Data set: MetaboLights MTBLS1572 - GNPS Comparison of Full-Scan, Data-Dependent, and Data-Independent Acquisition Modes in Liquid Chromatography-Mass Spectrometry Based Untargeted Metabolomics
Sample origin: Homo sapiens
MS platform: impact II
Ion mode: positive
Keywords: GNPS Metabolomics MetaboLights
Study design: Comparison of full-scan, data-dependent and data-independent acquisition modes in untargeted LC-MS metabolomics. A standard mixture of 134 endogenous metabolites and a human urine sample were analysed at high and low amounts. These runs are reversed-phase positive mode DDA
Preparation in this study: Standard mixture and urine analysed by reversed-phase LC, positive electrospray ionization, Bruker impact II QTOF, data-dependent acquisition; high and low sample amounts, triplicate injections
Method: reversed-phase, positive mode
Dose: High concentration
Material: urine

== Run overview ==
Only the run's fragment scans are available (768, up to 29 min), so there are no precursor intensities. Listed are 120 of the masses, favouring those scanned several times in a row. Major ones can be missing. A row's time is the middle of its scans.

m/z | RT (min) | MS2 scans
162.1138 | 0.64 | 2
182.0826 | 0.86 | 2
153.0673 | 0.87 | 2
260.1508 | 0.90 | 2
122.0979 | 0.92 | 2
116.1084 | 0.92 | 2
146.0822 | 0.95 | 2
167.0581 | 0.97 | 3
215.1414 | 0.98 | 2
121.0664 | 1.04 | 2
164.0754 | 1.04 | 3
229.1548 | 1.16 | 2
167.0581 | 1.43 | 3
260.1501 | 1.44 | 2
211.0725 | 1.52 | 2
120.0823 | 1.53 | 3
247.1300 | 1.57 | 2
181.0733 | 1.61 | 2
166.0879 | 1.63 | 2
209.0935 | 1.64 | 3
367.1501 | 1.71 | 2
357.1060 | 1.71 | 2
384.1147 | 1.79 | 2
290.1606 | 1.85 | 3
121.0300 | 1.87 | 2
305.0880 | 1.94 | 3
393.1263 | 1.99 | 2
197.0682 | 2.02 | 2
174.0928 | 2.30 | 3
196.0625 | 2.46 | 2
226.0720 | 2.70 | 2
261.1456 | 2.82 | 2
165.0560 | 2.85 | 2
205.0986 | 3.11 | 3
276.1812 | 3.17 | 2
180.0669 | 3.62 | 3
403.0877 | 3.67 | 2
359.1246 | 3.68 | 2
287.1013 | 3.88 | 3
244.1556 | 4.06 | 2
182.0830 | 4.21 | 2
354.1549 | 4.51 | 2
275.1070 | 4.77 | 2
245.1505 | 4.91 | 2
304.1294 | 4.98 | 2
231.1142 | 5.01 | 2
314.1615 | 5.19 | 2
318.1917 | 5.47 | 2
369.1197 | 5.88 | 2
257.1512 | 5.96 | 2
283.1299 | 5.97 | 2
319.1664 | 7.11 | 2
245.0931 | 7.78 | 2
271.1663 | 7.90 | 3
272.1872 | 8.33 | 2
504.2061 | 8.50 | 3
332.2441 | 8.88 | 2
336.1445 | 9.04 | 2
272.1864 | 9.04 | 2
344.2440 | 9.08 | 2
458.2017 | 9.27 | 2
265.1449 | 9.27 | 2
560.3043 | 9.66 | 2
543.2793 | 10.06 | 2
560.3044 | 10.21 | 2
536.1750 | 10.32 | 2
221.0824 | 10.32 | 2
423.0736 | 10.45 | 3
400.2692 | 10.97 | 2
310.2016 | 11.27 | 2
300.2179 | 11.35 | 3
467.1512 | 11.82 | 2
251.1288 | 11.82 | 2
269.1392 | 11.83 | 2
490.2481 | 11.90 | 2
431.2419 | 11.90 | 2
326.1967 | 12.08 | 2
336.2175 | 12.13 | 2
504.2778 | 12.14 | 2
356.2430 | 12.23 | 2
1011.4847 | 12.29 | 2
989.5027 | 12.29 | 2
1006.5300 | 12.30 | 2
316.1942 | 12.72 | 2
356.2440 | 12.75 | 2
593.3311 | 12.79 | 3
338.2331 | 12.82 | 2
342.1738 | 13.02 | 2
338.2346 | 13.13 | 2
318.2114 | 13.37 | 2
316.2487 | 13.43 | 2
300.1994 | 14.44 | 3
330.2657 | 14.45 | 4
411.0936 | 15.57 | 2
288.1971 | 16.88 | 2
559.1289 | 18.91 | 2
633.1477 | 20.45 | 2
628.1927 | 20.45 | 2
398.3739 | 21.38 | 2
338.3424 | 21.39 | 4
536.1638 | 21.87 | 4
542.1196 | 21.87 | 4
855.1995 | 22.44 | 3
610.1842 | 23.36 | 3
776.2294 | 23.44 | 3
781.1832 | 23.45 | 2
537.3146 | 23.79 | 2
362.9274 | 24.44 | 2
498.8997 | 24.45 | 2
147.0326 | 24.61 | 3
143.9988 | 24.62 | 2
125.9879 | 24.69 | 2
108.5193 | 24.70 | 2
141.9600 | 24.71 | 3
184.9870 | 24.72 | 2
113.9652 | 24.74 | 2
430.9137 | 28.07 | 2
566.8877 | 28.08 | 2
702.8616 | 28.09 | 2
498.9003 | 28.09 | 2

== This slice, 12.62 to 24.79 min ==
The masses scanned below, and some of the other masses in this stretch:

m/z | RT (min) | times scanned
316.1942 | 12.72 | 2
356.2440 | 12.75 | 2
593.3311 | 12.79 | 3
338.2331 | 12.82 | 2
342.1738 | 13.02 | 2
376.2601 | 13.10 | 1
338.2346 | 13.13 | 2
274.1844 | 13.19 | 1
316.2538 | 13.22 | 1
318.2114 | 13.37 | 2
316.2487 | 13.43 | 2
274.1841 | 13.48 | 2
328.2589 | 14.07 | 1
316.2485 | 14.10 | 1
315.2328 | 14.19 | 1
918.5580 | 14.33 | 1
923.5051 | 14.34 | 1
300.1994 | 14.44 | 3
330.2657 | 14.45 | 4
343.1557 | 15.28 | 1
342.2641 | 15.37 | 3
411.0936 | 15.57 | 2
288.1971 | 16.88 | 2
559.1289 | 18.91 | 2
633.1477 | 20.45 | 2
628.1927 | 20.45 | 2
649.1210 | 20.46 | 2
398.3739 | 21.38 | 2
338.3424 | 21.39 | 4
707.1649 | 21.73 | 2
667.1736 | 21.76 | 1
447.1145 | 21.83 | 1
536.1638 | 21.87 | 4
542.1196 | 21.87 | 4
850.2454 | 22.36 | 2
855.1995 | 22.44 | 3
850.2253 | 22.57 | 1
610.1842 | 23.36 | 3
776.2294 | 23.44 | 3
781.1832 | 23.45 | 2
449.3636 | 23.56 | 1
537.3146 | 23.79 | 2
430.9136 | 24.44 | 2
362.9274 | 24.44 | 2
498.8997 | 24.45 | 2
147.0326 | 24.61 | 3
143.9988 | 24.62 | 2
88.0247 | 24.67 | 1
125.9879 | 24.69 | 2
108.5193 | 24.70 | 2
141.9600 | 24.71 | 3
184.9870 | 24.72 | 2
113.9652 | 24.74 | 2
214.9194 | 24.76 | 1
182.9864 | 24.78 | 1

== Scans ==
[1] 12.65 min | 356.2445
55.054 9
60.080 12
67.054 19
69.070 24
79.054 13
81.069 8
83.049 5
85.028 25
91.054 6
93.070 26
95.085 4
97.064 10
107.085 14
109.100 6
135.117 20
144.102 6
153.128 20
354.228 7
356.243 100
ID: [M+H]+ of CAR 12:2;O, C19H33NO5 (rule-based lipid annotation).
Annotated peaks:
55.054 = C4H7+
60.080 = C3H10N+
67.054 = C5H7+
69.070 = C5H9+
79.054 = C6H7+
81.069 = C6H9+
83.049 = C5H7O+
85.028 = C4H5O2+
91.054 = C7H7+
93.070 = C7H9+
95.085 = C7H11+
97.064 = C6H9O+
107.085 = C8H11+
109.100 = C8H13+
135.117 = C10H15+
144.102 = C7H14NO2+
153.128 = C10H17O+
356.243 = precursor

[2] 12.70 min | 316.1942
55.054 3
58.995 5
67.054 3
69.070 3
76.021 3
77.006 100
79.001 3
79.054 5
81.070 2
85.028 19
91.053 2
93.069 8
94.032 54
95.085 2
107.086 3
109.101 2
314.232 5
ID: The ion is C16H30NO3S+.
Annotated peaks:
58.995 = C2H3S+
77.006 = C2H5OS+
79.054 = C6H7+
85.028 = C4H5O2+
93.069 = C7H9+
94.032 = C2H8NOS+

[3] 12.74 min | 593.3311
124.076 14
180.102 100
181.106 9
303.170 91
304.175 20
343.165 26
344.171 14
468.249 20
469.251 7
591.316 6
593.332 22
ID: C33H45N4O6+; most likely C33H44N4O6 as [M+H]+. No structure assigned.
Chance of each structure for C33H44N4O6 [M+H]+:
Urobilinogen, CCC1=C(C)C(Cc2[nH]c(Cc3[nH]c(CC4NC(=O)C(C)=C4CC)c(C)c3CCC(=O)O)c(CCC(=O)O)c2C)NC1=O: 47%
CCC1=C(C)C(Cc2[nH]c(Cc3[nH]c(CC4NC(=O)C(CC)=C4C)c(C)c3CCC(=O)O)c(CCC(=O)O)c2C)NC1=O: 14%
other: 39%
Annotated peaks:
124.076 = C7H10NO+
180.102 = C10H14NO2+
303.170 = C17H23N2O3+
343.165 = C19H23N2O4+
468.249 = C26H34N3O5+
593.332 = precursor

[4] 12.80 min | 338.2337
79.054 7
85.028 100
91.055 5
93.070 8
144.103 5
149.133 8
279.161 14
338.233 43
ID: Lipid: CAR 12:3 (C19H31NO4, [M+H]+).
Annotated peaks:
79.054 = C6H7+
85.028 = C4H5O2+
91.055 = C7H7+
93.070 = C7H9+
144.103 = C7H14NO2+
149.133 = C11H17+
279.161 = C16H23O4+ (loss of C3H9N)
338.233 = precursor

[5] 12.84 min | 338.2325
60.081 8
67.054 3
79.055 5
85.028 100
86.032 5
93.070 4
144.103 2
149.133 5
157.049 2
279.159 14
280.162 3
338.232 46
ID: The ion is C19H32NO4+.
Annotated peaks:
60.081 = C3H10N+
79.055 = C6H7+
85.028 = C4H5O2+
93.070 = C7H9+
149.133 = C11H17+
279.159 = C16H23O4+ (loss of C3H9N)
338.232 = precursor

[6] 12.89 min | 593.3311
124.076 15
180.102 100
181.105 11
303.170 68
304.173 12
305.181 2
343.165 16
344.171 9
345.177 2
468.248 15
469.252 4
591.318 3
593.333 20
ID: Ion formula probably C33H45N4O6+. A better scan would help confirm this.
Chance of each structure for C33H44N4O6 [M+H]+:
Urobilinogen, CCC1=C(C)C(Cc2[nH]c(Cc3[nH]c(CC4NC(=O)C(C)=C4CC)c(C)c3CCC(=O)O)c(CCC(=O)O)c2C)NC1=O: 25%
CCC1=C(C)C(Cc2[nH]c(Cc3[nH]c(CC4NC(=O)C(CC)=C4C)c(C)c3CCC(=O)O)c(CCC(=O)O)c2C)NC1=O: 8%
other: 67%
Annotated peaks:
124.076 = C7H10NO+
180.102 = C10H14NO2+
303.170 = C17H23N2O3+
343.165 = C19H23N2O4+
468.248 = C26H34N3O5+
593.333 = precursor

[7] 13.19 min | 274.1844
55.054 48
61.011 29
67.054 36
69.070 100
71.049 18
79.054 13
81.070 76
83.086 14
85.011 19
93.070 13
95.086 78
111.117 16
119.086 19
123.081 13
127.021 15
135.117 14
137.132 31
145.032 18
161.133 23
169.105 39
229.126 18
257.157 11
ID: The ion is C14H28NO2S+.
Annotated peaks:
55.054 = C4H7+
61.011 = C2H5S+
67.054 = C5H7+
69.070 = C5H9+
71.049 = C4H7O+
79.054 = C6H7+
81.070 = C6H9+
83.086 = C6H11+
85.011 = C4H5S+
93.070 = C7H9+
95.086 = C7H11+
111.117 = C8H15+
119.086 = C9H11+
123.081 = C8H11O+
127.021 = C6H7OS+
135.117 = C10H15+
137.132 = C10H17+
145.032 = C6H9O2S+
161.133 = C12H17+
169.105 = C10H17S+
229.126 = C12H21O2S+ (loss of C2H7N)
257.157 = C14H25O2S+ (loss of NH3)

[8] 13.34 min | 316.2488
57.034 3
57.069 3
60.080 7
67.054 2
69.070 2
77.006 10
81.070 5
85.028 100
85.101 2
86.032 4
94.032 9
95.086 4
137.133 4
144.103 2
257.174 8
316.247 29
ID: Level 3: CAR 10:0 | C17H33NO4 | [M+H]+.
Annotated peaks:
60.080 = C3H10N+
81.070 = C6H9+
85.028 = C4H5O2+
95.086 = C7H11+
257.174 = C14H25O4+ (loss of C3H9N)
316.247 = precursor

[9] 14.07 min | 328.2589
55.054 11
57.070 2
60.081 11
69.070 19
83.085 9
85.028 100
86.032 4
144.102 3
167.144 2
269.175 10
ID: Candidate ion formulas, none certain: C17H34N3O3+ 0.09. Small ions: 85.028 C4H5O2+, 83.085 C6H11+, 69.070 C5H9+, 60.081 C3H10N+, 55.054 C4H7+. Commonly read as 85.028 (the acylcarnitine marker), though other structures fit.

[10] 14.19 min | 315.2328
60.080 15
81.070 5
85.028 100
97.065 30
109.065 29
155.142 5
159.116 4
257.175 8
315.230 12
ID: [M+H]+ of C21H30O2; best candidate, uncertain: progesterone, CC(=O)C1CCC2C3CCC4=CC(=O)CCC4(C)C3CCC12C.
Chance of each structure for C21H30O2 [M+H]+:
progesterone, CC(=O)C1CCC2C3CCC4=CC(=O)CCC4(C)C3CCC12C: 52%
Vinyltestosterone, C=CC1(O)CCC2C3CCC4=CC(=O)CCC4(C)C3CCC21C: 7%
CC=C1C(O)CC2C3CCC4=CC(=O)CCC4(C)C3CCC12C: 6%
CC1OC12CCC1C3CCC4=CC(=O)CCC4(C)C3CCC12C: 4%
other: 31%
Annotated peaks:
81.070 = C6H9+
85.028 = C4H5O2+
97.065 = C6H9O+
109.065 = C7H9O+
155.142 = C10H19O+
315.230 = precursor

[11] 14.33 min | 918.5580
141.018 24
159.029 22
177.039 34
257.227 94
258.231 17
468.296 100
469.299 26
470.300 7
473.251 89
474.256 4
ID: C50H80NO14+; most likely C25H38O7 as [2M+NH4]+. No structure assigned. This ion alone may not settle the call.
Annotated peaks:
141.018 = C6H5O4+
159.029 = C6H7O5+
177.039 = C6H9O6+
257.227 = C19H29+
468.296 = C25H42NO7+

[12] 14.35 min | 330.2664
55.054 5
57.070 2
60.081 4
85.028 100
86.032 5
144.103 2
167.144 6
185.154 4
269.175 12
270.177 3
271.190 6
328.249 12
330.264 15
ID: Lipid: CAR 11:0 (C18H35NO4, [M+H]+). The spectrum gives chain length, not branching or attachment site.
Annotated peaks:
55.054 = C4H7+
60.081 = C3H10N+
85.028 = C4H5O2+
167.144 = C11H19O+
271.190 = C15H27O4+ (loss of C3H9N)
330.264 = precursor

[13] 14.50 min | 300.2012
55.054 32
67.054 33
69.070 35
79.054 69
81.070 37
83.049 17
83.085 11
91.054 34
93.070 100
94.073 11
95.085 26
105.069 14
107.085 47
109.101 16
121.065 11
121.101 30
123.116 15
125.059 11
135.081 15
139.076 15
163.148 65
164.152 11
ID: The ion is C16H30NO2S+.
Annotated peaks:
55.054 = C4H7+
67.054 = C5H7+
69.070 = C5H9+
79.054 = C6H7+
81.070 = C6H9+
83.049 = C5H7O+
83.085 = C6H11+
91.054 = C7H7+
93.070 = C7H9+
95.085 = C7H11+
105.069 = C8H9+
107.085 = C8H11+
109.101 = C8H13+
121.065 = C8H9O+
121.101 = C9H13+
123.116 = C9H15+
125.059 = C7H9O2+
135.081 = C9H11O+
139.076 = C8H11O2+
163.148 = C12H19+

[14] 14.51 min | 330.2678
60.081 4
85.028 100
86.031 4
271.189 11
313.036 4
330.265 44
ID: [M+H]+ of CAR 11:0, C18H35NO4 (rule-based lipid annotation).
Annotated peaks:
60.081 = C3H10N+
85.028 = C4H5O2+
271.189 = C15H27O4+ (loss of C3H9N)
330.265 = precursor

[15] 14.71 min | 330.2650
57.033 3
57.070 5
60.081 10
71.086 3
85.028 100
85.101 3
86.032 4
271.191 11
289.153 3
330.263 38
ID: CAR 11:0, C18H35NO4, [M+H]+; acylcarnitine by its class-specific fragments. Branching and the place of the chain on the backbone are not determined.
Annotated peaks:
57.070 = C4H9+
60.081 = C3H10N+
85.028 = C4H5O2+
271.191 = C15H27O4+ (loss of C3H9N)
330.263 = precursor

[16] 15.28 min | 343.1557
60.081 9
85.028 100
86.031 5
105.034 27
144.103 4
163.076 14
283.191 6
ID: Ion formula probably C20H23O5+.
Chance of each structure for C20H22O5 [M+H]+:
Di(propylene glycol) dibenzoate, CC(COCC(C)OC(=O)c1ccccc1)OC(=O)c1ccccc1: 24%
2-(2-benzoyloxypropoxy)propyl benzoate, CC(COC(=O)c1ccccc1)OCC(C)OC(=O)c1ccccc1: 9%
1-(1-benzoyloxypropoxy)propyl benzoate, CCC(OC(=O)c1ccccc1)OC(CC)OC(=O)c1ccccc1: 4%
3-(3-benzoyloxypropoxy)propyl benzoate, O=C(OCCCOCCCOC(=O)c1ccccc1)c1ccccc1: 3%
other: 60%
Annotated peaks:
85.028 = C4H5O2+
105.034 = C7H5O+
163.076 = C10H11O2+

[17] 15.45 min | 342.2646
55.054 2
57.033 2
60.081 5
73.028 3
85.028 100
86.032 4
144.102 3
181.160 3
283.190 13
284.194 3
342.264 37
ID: Level 3: CAR 12:1 | C19H35NO4 | [M+H]+.
Annotated peaks:
60.081 = C3H10N+
85.028 = C4H5O2+
283.190 = C16H27O4+ (loss of C3H9N)
342.264 = precursor

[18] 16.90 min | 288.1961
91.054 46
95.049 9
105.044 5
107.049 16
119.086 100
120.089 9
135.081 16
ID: C18H26NO2+; most likely C18H22O2 as [M+NH4]+. No structure assigned.
Chance of each structure for C18H22O2 [M+NH4]+:
Dicumyl peroxide, CC(C)(OOC(C)(C)c1ccccc1)c1ccccc1: 10%
other: 90%
Annotated peaks:
91.054 = C7H7+
95.049 = C6H7O+
107.049 = C7H7O+
119.086 = C9H11+
135.081 = C9H11O+

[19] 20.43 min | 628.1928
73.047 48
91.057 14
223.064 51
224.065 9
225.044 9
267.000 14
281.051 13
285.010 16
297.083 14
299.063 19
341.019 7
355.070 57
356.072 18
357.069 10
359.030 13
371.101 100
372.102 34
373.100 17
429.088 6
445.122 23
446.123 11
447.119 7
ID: The ion is best explained as C27H34NO16+.
Annotated peaks:
267.000 = C7H7O11+
281.051 = C9H13O10+
285.010 = C7H9O12+
297.083 = C10H17O10+
429.088 = C14H21O15+
446.123 = C25H20NO7+

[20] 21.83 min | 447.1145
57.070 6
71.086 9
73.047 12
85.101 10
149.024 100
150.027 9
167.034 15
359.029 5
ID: Small ions: 85.101 C6H13+, 71.086 C5H11+, 57.070 C4H9+.

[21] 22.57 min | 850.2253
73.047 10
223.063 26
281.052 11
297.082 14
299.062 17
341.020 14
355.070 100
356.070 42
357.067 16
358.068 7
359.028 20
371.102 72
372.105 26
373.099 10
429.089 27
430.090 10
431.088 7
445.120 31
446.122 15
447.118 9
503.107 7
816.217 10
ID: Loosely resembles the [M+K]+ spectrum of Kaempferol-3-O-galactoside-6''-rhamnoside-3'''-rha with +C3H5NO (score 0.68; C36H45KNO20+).

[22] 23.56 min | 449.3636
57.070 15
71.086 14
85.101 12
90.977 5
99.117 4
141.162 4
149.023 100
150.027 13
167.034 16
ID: Small ions: 85.101 C6H13+, 71.086 C5H11+, 57.070 C4H9+.

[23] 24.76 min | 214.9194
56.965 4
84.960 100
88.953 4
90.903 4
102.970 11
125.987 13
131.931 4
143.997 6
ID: Reads as inorganic or metal-containing ion.

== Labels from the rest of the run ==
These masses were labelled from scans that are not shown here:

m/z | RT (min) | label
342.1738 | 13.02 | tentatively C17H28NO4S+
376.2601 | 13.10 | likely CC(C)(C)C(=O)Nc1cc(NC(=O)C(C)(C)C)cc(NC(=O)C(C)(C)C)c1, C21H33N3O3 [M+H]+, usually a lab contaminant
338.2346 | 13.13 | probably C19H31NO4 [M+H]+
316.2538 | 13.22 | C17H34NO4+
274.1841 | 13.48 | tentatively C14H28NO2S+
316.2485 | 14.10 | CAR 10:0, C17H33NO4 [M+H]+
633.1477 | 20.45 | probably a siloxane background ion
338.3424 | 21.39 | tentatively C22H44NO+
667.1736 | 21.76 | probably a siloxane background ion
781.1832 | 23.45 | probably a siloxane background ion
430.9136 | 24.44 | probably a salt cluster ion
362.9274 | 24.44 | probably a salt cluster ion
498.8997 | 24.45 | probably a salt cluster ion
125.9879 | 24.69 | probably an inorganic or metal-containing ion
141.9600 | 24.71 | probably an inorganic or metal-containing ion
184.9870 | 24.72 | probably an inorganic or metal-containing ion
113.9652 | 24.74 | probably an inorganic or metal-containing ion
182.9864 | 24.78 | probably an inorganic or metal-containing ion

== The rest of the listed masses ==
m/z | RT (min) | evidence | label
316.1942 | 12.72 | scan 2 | C16H30NO3S+
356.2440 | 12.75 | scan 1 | CAR 12:2;O, C19H33NO5 [M+H]+
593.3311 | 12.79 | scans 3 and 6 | probably C33H44N4O6 [M+H]+
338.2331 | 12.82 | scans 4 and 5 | CAR 12:3, C19H31NO4 [M+H]+
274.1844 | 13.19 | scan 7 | C14H28NO2S+
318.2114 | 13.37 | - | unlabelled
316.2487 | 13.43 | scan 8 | CAR 10:0, C17H33NO4 [M+H]+
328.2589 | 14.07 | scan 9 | unlabelled
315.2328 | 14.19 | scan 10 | tentatively progesterone, C21H30O2 [M+H]+
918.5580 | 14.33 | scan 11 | probably C25H38O7 [2M+NH4]+
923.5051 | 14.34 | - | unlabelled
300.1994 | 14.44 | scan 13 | C16H30NO2S+
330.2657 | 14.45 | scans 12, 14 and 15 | CAR 11:0, C18H35NO4 [M+H]+
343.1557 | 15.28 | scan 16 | tentatively C20H23O5+
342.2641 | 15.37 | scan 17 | CAR 12:1, C19H35NO4 [M+H]+
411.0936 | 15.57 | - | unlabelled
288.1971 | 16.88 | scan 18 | probably C18H22O2 [M+NH4]+
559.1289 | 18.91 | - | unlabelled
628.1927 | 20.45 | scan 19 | C27H34NO16+
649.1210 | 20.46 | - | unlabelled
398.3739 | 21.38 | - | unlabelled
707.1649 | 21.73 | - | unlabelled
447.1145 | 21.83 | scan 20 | unlabelled
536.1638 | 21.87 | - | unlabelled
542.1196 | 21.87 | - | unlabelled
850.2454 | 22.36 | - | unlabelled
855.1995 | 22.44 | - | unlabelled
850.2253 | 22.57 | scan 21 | unlabelled
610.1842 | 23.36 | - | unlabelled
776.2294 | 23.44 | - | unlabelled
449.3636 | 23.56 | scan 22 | unlabelled
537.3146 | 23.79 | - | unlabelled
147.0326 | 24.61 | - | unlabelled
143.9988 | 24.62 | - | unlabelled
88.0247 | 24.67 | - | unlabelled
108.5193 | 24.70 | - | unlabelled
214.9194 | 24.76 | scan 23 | probably an inorganic or metal-containing ion